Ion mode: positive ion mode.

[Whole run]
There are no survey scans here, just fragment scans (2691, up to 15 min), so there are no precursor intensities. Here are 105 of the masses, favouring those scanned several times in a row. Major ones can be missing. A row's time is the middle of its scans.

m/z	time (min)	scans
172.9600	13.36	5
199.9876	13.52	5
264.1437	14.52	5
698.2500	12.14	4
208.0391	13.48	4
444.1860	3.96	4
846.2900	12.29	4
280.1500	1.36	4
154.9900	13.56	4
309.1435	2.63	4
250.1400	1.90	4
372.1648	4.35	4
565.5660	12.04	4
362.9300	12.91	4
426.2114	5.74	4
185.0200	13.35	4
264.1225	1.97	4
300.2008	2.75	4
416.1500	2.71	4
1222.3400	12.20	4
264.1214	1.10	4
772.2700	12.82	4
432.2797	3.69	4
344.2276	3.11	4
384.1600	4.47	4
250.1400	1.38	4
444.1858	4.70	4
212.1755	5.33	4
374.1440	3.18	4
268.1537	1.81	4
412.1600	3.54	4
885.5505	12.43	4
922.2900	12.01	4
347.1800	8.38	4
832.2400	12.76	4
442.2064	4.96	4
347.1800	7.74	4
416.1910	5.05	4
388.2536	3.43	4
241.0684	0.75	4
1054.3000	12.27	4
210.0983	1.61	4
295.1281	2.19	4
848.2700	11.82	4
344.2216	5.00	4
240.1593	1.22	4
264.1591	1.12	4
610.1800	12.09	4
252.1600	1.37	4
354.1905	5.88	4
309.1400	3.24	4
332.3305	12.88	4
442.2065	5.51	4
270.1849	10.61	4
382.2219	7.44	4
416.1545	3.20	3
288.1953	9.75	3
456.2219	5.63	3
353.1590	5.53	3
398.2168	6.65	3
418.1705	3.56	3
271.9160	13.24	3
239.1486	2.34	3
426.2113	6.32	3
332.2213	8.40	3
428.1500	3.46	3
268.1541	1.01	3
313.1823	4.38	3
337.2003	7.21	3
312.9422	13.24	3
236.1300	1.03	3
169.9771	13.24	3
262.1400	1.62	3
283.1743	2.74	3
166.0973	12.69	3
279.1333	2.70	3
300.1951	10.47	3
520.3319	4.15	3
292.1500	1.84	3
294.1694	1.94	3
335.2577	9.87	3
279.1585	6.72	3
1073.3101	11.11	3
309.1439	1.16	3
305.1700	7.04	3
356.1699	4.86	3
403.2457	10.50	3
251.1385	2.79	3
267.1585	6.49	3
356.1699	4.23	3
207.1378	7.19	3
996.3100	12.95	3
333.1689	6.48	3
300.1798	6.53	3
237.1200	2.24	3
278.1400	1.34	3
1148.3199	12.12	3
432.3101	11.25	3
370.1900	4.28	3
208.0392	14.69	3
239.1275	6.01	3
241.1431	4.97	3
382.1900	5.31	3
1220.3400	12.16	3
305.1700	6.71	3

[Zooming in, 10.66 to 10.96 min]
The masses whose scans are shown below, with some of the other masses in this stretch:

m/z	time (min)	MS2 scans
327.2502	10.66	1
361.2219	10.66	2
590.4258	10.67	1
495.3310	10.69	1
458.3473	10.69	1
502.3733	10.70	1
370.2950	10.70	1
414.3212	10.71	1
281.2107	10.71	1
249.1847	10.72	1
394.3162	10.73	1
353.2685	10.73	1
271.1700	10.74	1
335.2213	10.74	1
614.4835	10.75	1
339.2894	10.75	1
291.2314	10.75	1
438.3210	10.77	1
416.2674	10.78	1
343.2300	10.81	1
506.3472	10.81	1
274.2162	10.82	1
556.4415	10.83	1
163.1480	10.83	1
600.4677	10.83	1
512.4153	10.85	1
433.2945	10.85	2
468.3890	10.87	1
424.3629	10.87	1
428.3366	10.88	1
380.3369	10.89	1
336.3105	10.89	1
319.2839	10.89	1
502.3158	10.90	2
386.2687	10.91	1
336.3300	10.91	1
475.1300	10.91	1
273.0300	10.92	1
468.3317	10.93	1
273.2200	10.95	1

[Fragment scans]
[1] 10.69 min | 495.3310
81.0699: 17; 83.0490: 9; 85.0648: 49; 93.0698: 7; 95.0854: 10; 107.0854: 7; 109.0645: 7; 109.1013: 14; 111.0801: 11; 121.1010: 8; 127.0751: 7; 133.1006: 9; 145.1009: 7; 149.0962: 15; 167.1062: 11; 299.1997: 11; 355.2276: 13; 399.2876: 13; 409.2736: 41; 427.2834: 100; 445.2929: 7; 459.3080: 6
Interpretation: Likely formula C28H46O7 ([M+H]+, ion C28H47O7+).
Assigned peaks: 81.0699 = C6H9+; 83.0490 = C5H7O+; 85.0648 = C5H9O+; 93.0698 = C7H9+; 95.0854 = C7H11+; 107.0854 = C8H11+; 109.0645 = C7H9O+; 109.1013 = C8H13+; 111.0801 = C7H11O+; 127.0751 = C7H11O2+; 149.0962 = C10H13O+; 167.1062 = C10H15O2+; 399.2876 = C26H39O3+; 409.2736 = C27H37O3+; 427.2834 = C27H39O4+; 445.2929 = C27H41O5+; 459.3080 = C28H43O5+ (loss of 2 H2O)

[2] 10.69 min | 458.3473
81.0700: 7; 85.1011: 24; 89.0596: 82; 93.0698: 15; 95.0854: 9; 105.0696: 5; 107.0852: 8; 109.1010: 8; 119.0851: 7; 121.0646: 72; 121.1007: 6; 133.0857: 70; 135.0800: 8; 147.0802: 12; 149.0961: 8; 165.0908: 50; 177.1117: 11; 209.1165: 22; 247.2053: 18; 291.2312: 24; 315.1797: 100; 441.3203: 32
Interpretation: Likely formula C25H44O6 ([M+NH4]+, ion C25H48NO6+). Likely class: Benzene and substituted derivatives.
Assigned peaks: 81.0700 = C6H9+; 85.1011 = C6H13+; 93.0698 = C7H9+; 95.0854 = C7H11+; 105.0696 = C8H9+; 107.0852 = C8H11+; 109.1010 = C8H13+; 119.0851 = C9H11+; 121.0646 = C8H9O+; 135.0800 = C9H11O+; 147.0802 = C10H11O+; 149.0961 = C10H13O+; 165.0908 = C10H13O2+; 209.1165 = C12H17O3+; 247.2053 = C17H27O+; 315.1797 = C16H27O6+; 441.3203 = C25H45O6+ (loss of NH3)
Candidates for C25H44O6 [M+NH4]+, with the chance of each: CCCCCCC(C)(C)c1ccc(OCCOCCOCCOCCOCCO)cc1, p=0.28; CCCCCCCCCc1ccc(OCCOCCOCCOCCOCCO)cc1, p=0.14; not listed, p=0.58

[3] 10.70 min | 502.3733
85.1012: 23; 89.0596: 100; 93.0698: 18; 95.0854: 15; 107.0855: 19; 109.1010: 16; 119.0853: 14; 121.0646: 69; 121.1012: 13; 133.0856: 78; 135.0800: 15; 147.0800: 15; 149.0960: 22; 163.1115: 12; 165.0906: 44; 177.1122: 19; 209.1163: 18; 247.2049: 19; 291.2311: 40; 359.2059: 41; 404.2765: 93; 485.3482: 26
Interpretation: Composition C27H52NO7+; not identified further.
Assigned peaks: 85.1012 = C6H13+; 93.0698 = C7H9+; 95.0854 = C7H11+; 107.0855 = C8H11+; 109.1010 = C8H13+; 119.0853 = C9H11+; 121.0646 = C8H9O+; 135.0800 = C9H11O+; 147.0800 = C10H11O+; 149.0960 = C10H13O+; 163.1115 = C11H15O+; 165.0906 = C10H13O2+; 209.1163 = C12H17O3+; 247.2049 = C17H27O+; 359.2059 = C18H31O7+; 485.3482 = C27H49O7+ (loss of NH3)

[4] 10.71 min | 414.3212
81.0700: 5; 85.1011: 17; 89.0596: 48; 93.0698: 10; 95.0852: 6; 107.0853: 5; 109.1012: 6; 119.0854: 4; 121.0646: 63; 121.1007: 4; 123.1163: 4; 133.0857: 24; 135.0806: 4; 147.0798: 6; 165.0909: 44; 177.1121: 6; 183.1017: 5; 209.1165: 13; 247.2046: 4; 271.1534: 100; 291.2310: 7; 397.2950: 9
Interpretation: Likely formula C23H40O5 ([M+NH4]+, ion C23H44NO5+).
Assigned peaks: 81.0700 = C6H9+; 85.1011 = C6H13+; 93.0698 = C7H9+; 95.0852 = C7H11+; 107.0853 = C8H11+; 109.1012 = C8H13+; 119.0854 = C9H11+; 121.0646 = C8H9O+; 135.0806 = C9H11O+; 147.0798 = C10H11O+; 165.0909 = C10H13O2+; 183.1017 = C10H15O3+; 209.1165 = C12H17O3+; 271.1534 = C14H23O5+; 397.2950 = C23H41O5+ (loss of NH3)

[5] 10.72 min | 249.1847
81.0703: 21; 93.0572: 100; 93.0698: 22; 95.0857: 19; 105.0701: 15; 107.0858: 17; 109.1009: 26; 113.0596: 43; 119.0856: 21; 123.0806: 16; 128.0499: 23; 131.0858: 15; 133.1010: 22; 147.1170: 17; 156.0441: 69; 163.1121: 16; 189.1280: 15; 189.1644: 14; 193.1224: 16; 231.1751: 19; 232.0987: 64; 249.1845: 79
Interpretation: Composition C16H25O2+; not identified further.
Assigned peaks: 81.0703 = C6H9+; 93.0698 = C7H9+; 95.0857 = C7H11+; 105.0701 = C8H9+; 107.0858 = C8H11+; 109.1009 = C8H13+; 113.0596 = C6H9O2+; 119.0856 = C9H11+; 123.0806 = C8H11O+; 131.0858 = C10H11+; 147.1170 = C11H15+; 163.1121 = C11H15O+ (loss of C5H10O); 189.1644 = C14H21+ (loss of C2H4O2); 193.1224 = C12H17O2+ (loss of C4H8); 249.1845 = precursor

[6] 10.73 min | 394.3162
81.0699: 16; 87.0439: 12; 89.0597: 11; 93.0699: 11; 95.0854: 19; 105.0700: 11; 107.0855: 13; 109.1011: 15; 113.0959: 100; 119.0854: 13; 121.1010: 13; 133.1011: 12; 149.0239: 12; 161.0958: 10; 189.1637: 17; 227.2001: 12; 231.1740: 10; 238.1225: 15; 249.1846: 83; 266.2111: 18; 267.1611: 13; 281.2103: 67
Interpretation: Likely formula C20H40O6 ([M+NH4]+, ion C20H44NO6+). Likely class: Fatty Acyls. This scan alone may not settle the call.
Assigned peaks: 81.0699 = C6H9+; 87.0439 = C4H7O2+; 89.0597 = C4H9O2+; 93.0699 = C7H9+; 95.0854 = C7H11+; 105.0700 = C8H9+; 107.0855 = C8H11+; 109.1011 = C8H13+; 113.0959 = C7H13O+; 119.0854 = C9H11+; 161.0958 = C11H13O+; 189.1637 = C14H21+; 281.2103 = C17H29O3+
Candidates for C20H40O6 [M+NH4]+, with the chance of each: 2-[2-[2-(2-hydroxyethoxy)ethoxy]ethoxy]ethyl dodecanoate, CCCCCCCCCCCC(=O)OCCOCCOCCOCCO, p=0.24; not listed, p=0.76

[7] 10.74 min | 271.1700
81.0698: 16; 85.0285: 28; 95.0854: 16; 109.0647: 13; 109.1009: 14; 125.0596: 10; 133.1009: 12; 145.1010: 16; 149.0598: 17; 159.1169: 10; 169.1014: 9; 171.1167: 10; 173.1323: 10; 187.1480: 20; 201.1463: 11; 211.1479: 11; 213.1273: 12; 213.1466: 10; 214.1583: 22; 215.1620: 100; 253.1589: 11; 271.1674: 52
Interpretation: Composition C18H23O2+; not identified further. Possibly formed in the source.
Assigned peaks: 81.0698 = C6H9+; 85.0285 = C4H5O2+; 95.0854 = C7H11+; 109.0647 = C7H9O+; 109.1009 = C8H13+; 125.0596 = C7H9O2+; 149.0598 = C9H9O2+; 159.1169 = C12H15+; 169.1014 = C13H13+; 171.1167 = C13H15+; 173.1323 = C13H17+ (loss of C5H6O2); 187.1480 = C14H19+ (loss of C4H4O2); 211.1479 = C16H19+ (loss of C2H4O2); 213.1273 = C15H17O+ (loss of C3H6O); 253.1589 = C18H21O+ (loss of H2O); 271.1674 = precursor

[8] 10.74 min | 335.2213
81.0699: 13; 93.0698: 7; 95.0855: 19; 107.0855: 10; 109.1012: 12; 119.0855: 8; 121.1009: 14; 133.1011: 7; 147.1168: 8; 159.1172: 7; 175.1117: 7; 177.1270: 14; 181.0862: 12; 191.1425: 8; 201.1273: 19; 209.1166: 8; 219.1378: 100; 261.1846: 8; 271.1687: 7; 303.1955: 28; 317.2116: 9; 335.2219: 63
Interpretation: Composition C20H31O4+; not identified further.
Assigned peaks: 81.0699 = C6H9+; 93.0698 = C7H9+; 95.0855 = C7H11+; 107.0855 = C8H11+; 109.1012 = C8H13+; 119.0855 = C9H11+; 147.1168 = C11H15+; 159.1172 = C12H15+; 175.1117 = C12H15O+; 177.1270 = C12H17O+; 181.0862 = C10H13O3+; 191.1425 = C13H19O+; 201.1273 = C14H17O+; 209.1166 = C12H17O3+; 219.1378 = C14H19O2+; 261.1846 = C17H25O2+ (loss of C3H6O2); 271.1687 = C18H23O2+; 303.1955 = C19H27O3+ (loss of CH4O); 317.2116 = C20H29O3+ (loss of H2O); 335.2219 = precursor

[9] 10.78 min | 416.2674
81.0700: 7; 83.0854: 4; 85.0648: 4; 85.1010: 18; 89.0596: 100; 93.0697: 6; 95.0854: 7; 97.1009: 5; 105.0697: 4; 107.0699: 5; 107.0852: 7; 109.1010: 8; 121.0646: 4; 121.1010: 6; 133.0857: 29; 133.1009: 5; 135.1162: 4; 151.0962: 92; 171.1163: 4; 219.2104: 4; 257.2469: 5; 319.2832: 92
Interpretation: Tentatively 2-[2-(2-dodecoxyethoxy)ethoxy]ethyl hydrogen sulfate, CCCCCCCCCCCCOCCOCCOCCOS(=O)(=O)O or a related isomer (C18H38O7S, [M+NH4]+). Likely class: Organic sulfuric acids and derivatives.
Assigned peaks: 81.0700 = C6H9+; 83.0854 = C6H11+; 85.0648 = C5H9O+; 85.1010 = C6H13+; 89.0596 = C4H9O2+; 93.0697 = C7H9+; 95.0854 = C7H11+; 97.1009 = C7H13+; 105.0697 = C8H9+; 107.0699 = C4H11O3+; 107.0852 = C8H11+; 109.1010 = C8H13+; 121.0646 = C8H9O+; 151.0962 = C6H15O4+; 219.2104 = C16H27+; 257.2469 = C16H33O2+; 319.2832 = C18H39O4+ (loss of H3NO3S)

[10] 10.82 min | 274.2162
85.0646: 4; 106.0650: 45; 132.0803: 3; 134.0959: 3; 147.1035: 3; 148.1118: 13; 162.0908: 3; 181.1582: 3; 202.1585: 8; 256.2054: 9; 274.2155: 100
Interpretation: Composition C18H28NO+; not identified further.
Assigned peaks: 85.0646 = C5H9O+; 106.0650 = C7H8N+; 132.0803 = C9H10N+; 134.0959 = C9H12N+; 148.1118 = C10H14N+; 162.0908 = C10H12NO+; 181.1582 = C12H21O+ (loss of C6H7N); 202.1585 = C14H20N+ (loss of C4H8O); 256.2054 = C18H26N+ (loss of H2O); 274.2155 = precursor

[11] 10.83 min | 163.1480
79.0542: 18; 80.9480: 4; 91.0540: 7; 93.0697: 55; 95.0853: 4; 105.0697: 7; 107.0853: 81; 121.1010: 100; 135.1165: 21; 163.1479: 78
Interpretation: Composition C12H19+; not identified further.
Assigned peaks: 79.0542 = C6H7+ (loss of C6H12); 91.0540 = C7H7+ (loss of C5H12); 93.0697 = C7H9+ (loss of C5H10); 95.0853 = C7H11+ (loss of C5H8); 105.0697 = C8H9+ (loss of C4H10); 107.0853 = C8H11+ (loss of C4H8); 135.1165 = C10H15+ (loss of C2H4); 163.1479 = precursor

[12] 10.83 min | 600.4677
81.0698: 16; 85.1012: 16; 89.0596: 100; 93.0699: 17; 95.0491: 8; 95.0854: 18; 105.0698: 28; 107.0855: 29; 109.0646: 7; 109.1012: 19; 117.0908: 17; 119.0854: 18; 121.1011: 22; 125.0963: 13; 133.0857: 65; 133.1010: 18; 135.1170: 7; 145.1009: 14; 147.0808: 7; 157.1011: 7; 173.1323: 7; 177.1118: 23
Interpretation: Likely Polidocanol, CCCCCCCCCCCCOCCOCCOCCOCCOCCOCCOCCOCCOCCO or a close isomer (C30H62O10, [M+NH4]+).
Assigned peaks: 81.0698 = C6H9+; 85.1012 = C6H13+; 89.0596 = C4H9O2+; 93.0699 = C7H9+; 95.0491 = C6H7O+; 95.0854 = C7H11+; 105.0698 = C8H9+; 107.0855 = C8H11+; 109.0646 = C7H9O+; 109.1012 = C8H13+; 117.0908 = C6H13O2+; 119.0854 = C9H11+; 125.0963 = C8H13O+; 135.1170 = C10H15+; 147.0808 = C10H11O+; 157.1011 = C12H13+; 173.1323 = C13H17+; 177.1118 = C8H17O4+

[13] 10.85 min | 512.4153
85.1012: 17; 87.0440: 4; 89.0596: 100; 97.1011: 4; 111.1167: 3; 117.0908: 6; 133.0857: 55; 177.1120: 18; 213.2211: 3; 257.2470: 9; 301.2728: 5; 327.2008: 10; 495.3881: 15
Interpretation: Likely Dodecylheptaglycol, CCCCCCCCCCCCOCCOCCOCCOCCOCCOCCOCCO or a close isomer (C26H54O8, [M+NH4]+). Likely class: Organooxygen compounds.
Assigned peaks: 85.1012 = C6H13+; 89.0596 = C4H9O2+; 97.1011 = C7H13+; 117.0908 = C6H13O2+; 177.1120 = C8H17O4+; 257.2470 = C16H33O2+; 327.2008 = C14H31O8+; 495.3881 = C26H55O8+ (loss of NH3)

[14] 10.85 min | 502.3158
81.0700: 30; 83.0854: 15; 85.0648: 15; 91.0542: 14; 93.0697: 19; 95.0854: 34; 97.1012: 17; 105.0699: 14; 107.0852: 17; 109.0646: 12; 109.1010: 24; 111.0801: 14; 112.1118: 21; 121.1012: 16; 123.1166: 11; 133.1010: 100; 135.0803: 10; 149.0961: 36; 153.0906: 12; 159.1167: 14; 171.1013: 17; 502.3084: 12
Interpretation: Composition C29H44NO6+; not identified further.
Assigned peaks: 81.0700 = C6H9+; 83.0854 = C6H11+; 85.0648 = C5H9O+; 91.0542 = C7H7+; 93.0697 = C7H9+; 95.0854 = C7H11+; 97.1012 = C7H13+; 105.0699 = C8H9+; 107.0852 = C8H11+; 109.0646 = C7H9O+; 109.1010 = C8H13+; 111.0801 = C7H11O+; 112.1118 = C7H14N+; 123.1166 = C9H15+; 135.0803 = C9H11O+; 149.0961 = C10H13O+; 153.0906 = C9H13O2+; 159.1167 = C12H15+; 171.1013 = C9H15O3+

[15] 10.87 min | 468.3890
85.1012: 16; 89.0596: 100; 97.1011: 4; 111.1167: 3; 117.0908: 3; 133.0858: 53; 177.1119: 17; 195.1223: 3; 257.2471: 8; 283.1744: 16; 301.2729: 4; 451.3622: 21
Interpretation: Likely formula C24H50O7 ([M+NH4]+, ion C24H54NO7+). Likely class: Organooxygen compounds.
Assigned peaks: 85.1012 = C6H13+; 257.2471 = C16H33O2+; 283.1744 = C12H27O7+; 451.3622 = C24H51O7+ (loss of NH3)
Candidates for C24H50O7 [M+NH4]+, with the chance of each: Hexaethylene glycol monododecyl ether, CCCCCCCCCCCCOCCOCCOCCOCCOCCOCCO, p=0.38; CCCCCCCCCCC(C)OCCOCCOCCOCCOCCOCCO (in silico), p=0.05; not listed, p=0.57

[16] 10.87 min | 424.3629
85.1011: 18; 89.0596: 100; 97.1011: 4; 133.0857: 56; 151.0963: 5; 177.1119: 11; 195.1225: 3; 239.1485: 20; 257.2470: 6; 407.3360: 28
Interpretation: Likely Laureth-5, CCCCCCCCCCCCOCCOCCOCCOCCOCCO or a close isomer (C22H46O6, [M+NH4]+). Likely class: Organooxygen compounds.
Assigned peaks: 85.1011 = C6H13+; 151.0963 = C6H15O4+; 239.1485 = C10H23O6+; 407.3360 = C22H47O6+ (loss of NH3)

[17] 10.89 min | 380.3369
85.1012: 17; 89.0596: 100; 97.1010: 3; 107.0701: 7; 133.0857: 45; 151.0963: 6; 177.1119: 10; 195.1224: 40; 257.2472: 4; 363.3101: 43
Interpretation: Likely 3,6,9,12-Tetraoxatetracosan-1-ol, CCCCCCCCCCCCOCCOCCOCCOCCO or a close isomer (C20H42O5, [M+NH4]+). Likely class: Organooxygen compounds.
Assigned peaks: 85.1012 = C6H13+; 107.0701 = C4H11O3+; 151.0963 = C6H15O4+; 195.1224 = C8H19O5+; 363.3101 = C20H43O5+ (loss of NH3)

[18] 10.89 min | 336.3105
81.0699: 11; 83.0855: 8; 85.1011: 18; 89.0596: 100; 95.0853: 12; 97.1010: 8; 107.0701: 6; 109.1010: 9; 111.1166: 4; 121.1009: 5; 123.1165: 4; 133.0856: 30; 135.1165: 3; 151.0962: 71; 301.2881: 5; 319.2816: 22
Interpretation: Likely Triethylene Glycol Monododecyl Ether, CCCCCCCCCCCCOCCOCCOCCO or a close isomer (C18H38O4, [M+NH4]+). Likely class: Organooxygen compounds.
Assigned peaks: 81.0699 = C6H9+; 83.0855 = C6H11+; 85.1011 = C6H13+; 95.0853 = C7H11+; 97.1010 = C7H13+; 107.0701 = C4H11O3+; 109.1010 = C8H13+; 123.1165 = C9H15+; 151.0962 = C6H15O4+

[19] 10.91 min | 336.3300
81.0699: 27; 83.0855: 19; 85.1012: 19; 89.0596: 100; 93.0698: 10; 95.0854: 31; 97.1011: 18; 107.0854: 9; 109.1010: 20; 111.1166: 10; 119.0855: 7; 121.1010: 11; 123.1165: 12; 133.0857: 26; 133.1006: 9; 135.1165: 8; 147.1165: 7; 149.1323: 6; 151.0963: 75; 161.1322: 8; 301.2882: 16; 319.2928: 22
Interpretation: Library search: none. Formula: undetermined. By mass alone: 135.1165 C10H15+, 123.1165 C9H15+, 119.0855 C9H11+, 111.1166 C8H15+, 109.1010 C8H13+, 107.0854 C8H11+, 97.1011 C7H13+, 95.0854 C7H11+, 93.0698 C7H9+, 89.0596 C4H9O2+, 85.1012 C6H13+, 83.0855 C6H11+, 81.0699 C6H9+.

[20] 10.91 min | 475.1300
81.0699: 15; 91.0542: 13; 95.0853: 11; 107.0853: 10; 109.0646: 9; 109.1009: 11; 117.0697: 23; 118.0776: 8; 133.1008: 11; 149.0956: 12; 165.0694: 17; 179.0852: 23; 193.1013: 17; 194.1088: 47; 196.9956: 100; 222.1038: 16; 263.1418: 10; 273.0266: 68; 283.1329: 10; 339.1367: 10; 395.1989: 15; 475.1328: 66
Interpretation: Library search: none. Formula: undetermined. By mass alone: 149.0956 C10H13O+, 117.0697 C9H9+, 109.1009 C8H13+, 109.0646 C7H9O+, 107.0853 C8H11+, 95.0853 C7H11+, 91.0542 C7H7+, 81.0699 C6H9+.

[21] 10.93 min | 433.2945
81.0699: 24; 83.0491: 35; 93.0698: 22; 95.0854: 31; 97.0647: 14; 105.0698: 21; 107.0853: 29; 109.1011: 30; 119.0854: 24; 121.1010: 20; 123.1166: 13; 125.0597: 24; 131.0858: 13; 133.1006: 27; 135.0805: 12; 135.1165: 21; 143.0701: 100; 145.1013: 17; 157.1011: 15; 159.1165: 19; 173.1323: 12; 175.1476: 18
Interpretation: Composition C26H41O5+; not identified further.
Assigned peaks: 81.0699 = C6H9+; 83.0491 = C5H7O+; 93.0698 = C7H9+; 95.0854 = C7H11+; 97.0647 = C6H9O+; 105.0698 = C8H9+; 107.0853 = C8H11+; 109.1011 = C8H13+; 119.0854 = C9H11+; 123.1166 = C9H15+; 125.0597 = C7H9O2+; 131.0858 = C10H11+; 135.0805 = C9H11O+; 135.1165 = C10H15+; 143.0701 = C7H11O3+; 157.1011 = C12H13+; 159.1165 = C12H15+; 173.1323 = C13H17+; 175.1476 = C13H19+

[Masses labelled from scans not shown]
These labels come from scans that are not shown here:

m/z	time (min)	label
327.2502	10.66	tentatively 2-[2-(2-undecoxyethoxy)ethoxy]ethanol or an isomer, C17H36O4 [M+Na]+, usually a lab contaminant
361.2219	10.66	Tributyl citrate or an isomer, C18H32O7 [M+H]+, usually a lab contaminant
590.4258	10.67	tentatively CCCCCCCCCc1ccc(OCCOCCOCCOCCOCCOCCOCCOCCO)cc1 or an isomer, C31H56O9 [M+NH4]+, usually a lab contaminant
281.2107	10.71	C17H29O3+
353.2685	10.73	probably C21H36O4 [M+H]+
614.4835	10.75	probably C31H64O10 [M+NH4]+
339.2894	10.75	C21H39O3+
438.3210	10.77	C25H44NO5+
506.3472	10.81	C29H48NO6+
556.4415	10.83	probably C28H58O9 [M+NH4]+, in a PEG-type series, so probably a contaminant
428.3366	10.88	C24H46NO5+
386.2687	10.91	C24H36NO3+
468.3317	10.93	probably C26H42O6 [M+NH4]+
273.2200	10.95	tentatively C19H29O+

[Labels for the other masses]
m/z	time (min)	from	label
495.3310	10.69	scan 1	probably C28H46O7 [M+H]+
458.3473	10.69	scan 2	probably C25H44O6 [M+NH4]+
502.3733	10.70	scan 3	C27H52NO7+
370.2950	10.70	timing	probably [M+NH4]+ of the molecule that gives 353.2685 (C21H36O4)
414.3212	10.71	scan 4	probably C23H40O5 [M+NH4]+
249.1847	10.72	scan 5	C16H25O2+
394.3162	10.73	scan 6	probably C20H40O6 [M+NH4]+
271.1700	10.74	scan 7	probably C18H23O2+
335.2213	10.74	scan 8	C20H31O4+
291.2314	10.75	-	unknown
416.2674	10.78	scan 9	tentatively 2-[2-(2-dodecoxyethoxy)ethoxy]ethyl hydrogen sulfate or an isomer, C18H38O7S [M+NH4]+, usually a lab contaminant
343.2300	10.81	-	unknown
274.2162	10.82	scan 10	C18H28NO+
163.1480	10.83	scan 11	C12H19+
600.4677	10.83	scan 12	likely Polidocanol or an isomer, C30H62O10 [M+NH4]+, usually a lab contaminant
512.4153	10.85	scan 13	likely Dodecylheptaglycol or an isomer, C26H54O8 [M+NH4]+, usually a lab contaminant
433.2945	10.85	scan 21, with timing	probably [M+H-H2O]+ of the molecule that gives 468.3317 (C26H42O6)
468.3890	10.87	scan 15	probably C24H50O7 [M+NH4]+, in a PEG-type series, so probably a contaminant
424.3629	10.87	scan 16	likely Laureth-5 or an isomer, C22H46O6 [M+NH4]+, usually a lab contaminant
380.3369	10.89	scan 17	likely 3,6,9,12-Tetraoxatetracosan-1-ol or an isomer, C20H42O5 [M+NH4]+, usually a lab contaminant
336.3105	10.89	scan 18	likely Triethylene Glycol Monododecyl Ether or an isomer, C18H38O4 [M+NH4]+, usually a lab contaminant
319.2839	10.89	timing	probably [M+H]+ of the molecule that gives 336.3105 (likely Triethylene Glycol Monododecyl Ether or an isomer), usually a lab contaminant
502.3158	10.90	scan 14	C29H44NO6+
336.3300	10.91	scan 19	unknown
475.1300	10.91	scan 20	unknown
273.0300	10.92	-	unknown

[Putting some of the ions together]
- At 10.73 min, 2 masses probably come from one molecule, C21H36O4: 353.2685 [M+H]+ and 370.2950 [M+NH4]+.
- At 10.89 min, 2 masses probably come from one molecule, likely Triethylene Glycol Monododecyl Ether or an isomer (C18H38O4), usually a lab contaminant: 336.3105 [M+NH4]+ and 319.2839 [M+H]+.
- At 10.93 min, 2 masses probably come from one molecule, C26H42O6: 468.3317 [M+NH4]+ and 433.2945 [M+H-H2O]+.